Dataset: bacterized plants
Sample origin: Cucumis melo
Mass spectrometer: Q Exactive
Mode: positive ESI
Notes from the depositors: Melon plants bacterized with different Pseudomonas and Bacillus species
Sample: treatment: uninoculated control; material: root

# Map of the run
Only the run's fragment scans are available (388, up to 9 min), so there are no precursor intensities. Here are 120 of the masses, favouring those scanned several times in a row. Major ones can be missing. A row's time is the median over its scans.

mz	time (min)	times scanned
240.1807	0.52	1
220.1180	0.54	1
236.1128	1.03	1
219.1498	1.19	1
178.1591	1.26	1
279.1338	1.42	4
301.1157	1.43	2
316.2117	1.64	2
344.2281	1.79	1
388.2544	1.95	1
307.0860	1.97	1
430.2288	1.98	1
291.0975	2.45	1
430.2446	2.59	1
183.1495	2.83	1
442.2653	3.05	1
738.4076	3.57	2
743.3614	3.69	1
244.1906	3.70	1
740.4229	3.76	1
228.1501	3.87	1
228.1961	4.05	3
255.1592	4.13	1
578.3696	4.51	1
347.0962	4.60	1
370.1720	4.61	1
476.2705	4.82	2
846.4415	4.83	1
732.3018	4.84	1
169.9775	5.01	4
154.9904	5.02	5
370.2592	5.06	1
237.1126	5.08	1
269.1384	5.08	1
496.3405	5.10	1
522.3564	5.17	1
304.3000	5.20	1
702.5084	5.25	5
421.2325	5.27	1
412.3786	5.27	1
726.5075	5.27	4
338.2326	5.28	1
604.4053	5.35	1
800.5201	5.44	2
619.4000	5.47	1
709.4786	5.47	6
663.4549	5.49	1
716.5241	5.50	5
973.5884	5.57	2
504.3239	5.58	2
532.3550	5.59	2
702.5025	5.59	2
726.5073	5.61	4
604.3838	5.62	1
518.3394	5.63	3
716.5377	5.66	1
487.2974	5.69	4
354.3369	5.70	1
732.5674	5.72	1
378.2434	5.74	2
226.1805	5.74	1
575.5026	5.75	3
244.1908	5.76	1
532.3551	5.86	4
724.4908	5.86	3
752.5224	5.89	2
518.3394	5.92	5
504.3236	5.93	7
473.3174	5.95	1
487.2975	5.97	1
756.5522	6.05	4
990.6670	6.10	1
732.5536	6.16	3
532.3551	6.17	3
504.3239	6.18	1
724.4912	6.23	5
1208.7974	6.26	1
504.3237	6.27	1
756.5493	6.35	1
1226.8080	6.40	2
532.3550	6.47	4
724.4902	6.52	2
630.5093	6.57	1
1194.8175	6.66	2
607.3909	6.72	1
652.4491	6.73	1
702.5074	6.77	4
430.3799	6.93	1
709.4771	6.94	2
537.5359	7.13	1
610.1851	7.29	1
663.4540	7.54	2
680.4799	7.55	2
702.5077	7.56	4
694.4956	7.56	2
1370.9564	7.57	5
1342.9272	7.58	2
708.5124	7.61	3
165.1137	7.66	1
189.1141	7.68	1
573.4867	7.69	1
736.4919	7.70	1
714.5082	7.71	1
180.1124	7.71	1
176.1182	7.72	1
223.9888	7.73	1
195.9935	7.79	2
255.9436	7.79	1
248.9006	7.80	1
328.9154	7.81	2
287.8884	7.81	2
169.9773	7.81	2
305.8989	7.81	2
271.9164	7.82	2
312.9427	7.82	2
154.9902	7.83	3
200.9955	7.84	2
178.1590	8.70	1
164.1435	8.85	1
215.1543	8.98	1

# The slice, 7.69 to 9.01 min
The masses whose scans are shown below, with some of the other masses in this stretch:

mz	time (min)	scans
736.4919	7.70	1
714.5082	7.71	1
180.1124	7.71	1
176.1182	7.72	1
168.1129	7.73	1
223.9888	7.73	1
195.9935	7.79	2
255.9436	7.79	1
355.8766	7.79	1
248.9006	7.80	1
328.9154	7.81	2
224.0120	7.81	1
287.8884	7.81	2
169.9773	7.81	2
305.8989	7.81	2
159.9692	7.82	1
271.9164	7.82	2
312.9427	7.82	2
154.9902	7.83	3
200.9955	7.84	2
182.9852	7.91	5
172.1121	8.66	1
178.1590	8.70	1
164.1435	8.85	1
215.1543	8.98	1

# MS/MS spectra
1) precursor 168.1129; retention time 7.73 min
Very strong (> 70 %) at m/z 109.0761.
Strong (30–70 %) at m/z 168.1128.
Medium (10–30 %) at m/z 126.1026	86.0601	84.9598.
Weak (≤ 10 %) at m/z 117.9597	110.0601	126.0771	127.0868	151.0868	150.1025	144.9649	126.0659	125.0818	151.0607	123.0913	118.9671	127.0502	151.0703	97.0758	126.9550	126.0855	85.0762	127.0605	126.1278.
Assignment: C8H14N3O+; most likely C8H13N3O as [M+H]+. No structure assigned.
Peaks:
86.0601 C4H8NO+
109.0761 C6H9N2+
110.0601 C6H8NO+
123.0913 C7H11N2+
126.0659 C5H8N3O+
126.1026 C6H12N3+
127.0868 C6H11N2O+
150.1025 C8H12N3+
151.0868 C8H11N2O+
168.1128 C8H14N3O+ precursor

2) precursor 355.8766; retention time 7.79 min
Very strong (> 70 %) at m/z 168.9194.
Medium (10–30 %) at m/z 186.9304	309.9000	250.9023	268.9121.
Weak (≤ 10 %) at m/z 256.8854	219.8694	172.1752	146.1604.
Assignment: Likely inorganic or metal-containing ion.

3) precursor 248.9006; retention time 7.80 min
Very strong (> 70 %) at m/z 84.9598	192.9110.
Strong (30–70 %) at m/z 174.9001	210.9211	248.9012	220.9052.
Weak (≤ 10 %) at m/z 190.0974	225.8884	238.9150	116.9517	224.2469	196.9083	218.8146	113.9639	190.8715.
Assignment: Likely inorganic or metal-containing ion.

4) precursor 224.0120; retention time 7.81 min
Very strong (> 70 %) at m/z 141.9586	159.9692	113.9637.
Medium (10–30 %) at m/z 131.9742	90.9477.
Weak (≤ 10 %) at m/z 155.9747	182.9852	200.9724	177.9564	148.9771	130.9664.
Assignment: Likely inorganic or metal-containing ion.

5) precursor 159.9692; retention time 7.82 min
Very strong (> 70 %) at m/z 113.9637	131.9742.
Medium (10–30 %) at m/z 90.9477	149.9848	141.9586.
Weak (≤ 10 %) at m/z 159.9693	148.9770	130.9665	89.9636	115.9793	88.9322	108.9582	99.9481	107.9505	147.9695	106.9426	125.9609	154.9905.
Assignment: Likely inorganic or metal-containing ion.

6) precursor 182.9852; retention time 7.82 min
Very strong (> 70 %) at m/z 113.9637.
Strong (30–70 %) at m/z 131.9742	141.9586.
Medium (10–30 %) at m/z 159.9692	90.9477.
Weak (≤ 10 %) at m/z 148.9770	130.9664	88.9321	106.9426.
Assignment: Likely inorganic or metal-containing ion.

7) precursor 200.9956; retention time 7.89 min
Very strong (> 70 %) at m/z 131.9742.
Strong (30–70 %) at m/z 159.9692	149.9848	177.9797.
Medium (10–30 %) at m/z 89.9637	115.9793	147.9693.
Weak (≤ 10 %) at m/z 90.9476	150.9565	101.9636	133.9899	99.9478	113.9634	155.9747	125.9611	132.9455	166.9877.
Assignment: Likely inorganic or metal-containing ion.

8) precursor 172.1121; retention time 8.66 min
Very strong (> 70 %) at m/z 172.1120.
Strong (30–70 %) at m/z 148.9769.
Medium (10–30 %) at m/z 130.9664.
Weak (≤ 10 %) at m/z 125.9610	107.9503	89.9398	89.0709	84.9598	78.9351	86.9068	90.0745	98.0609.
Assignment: Likely inorganic or metal-containing ion.

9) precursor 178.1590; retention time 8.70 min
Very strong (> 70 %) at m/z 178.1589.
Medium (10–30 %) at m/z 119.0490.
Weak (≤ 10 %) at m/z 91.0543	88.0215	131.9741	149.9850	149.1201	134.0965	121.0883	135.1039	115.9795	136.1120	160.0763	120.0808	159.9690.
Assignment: Tentative composition C12H20N+. The call may need more than this one scan.

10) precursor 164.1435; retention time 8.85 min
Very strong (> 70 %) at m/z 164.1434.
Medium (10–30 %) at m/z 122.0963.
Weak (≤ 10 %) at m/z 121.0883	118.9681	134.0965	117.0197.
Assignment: C11H18N+; most likely C11H17N as [M+H]+. No structure assigned.
Peaks:
121.0883 C8H11N+•
122.0963 C8H12N+
134.0965 C9H12N+
164.1434 C11H18N+ precursor

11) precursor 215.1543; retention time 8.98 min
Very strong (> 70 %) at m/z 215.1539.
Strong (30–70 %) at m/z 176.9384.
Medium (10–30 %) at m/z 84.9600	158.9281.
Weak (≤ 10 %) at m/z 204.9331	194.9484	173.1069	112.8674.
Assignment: Likely inorganic or metal-containing ion.

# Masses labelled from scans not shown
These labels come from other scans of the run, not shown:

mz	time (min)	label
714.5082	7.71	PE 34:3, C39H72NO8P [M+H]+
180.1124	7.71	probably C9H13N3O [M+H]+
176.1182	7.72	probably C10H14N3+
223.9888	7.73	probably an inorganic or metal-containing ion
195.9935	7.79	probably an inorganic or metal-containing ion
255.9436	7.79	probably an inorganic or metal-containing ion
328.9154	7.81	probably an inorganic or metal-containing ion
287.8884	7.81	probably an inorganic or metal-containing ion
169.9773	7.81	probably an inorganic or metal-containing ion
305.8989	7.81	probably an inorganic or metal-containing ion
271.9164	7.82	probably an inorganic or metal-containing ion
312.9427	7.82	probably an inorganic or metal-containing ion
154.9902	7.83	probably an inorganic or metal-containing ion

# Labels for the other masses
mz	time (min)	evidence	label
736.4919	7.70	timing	probably [M+Na]+ of the molecule that gives 714.5082 (PE 34:3)
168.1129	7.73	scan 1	probably C8H13N3O [M+H]+
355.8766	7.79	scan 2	probably an inorganic or metal-containing ion
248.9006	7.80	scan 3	probably an inorganic or metal-containing ion
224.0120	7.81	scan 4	probably an inorganic or metal-containing ion
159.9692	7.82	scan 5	probably an inorganic or metal-containing ion
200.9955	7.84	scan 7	probably an inorganic or metal-containing ion
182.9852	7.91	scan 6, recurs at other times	probably an inorganic or metal-containing ion (perhaps background, or a peak's tail)
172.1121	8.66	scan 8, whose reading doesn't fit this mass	unknown
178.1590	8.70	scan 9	tentatively C12H20N+
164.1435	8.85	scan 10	probably C11H17N [M+H]+
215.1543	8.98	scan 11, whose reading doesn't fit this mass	unknown

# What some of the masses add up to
- At 7.71 min, 2 masses probably come from one molecule, PE 34:3 (C39H72NO8P): 714.5082 [M+H]+ and 736.4919 [M+Na]+.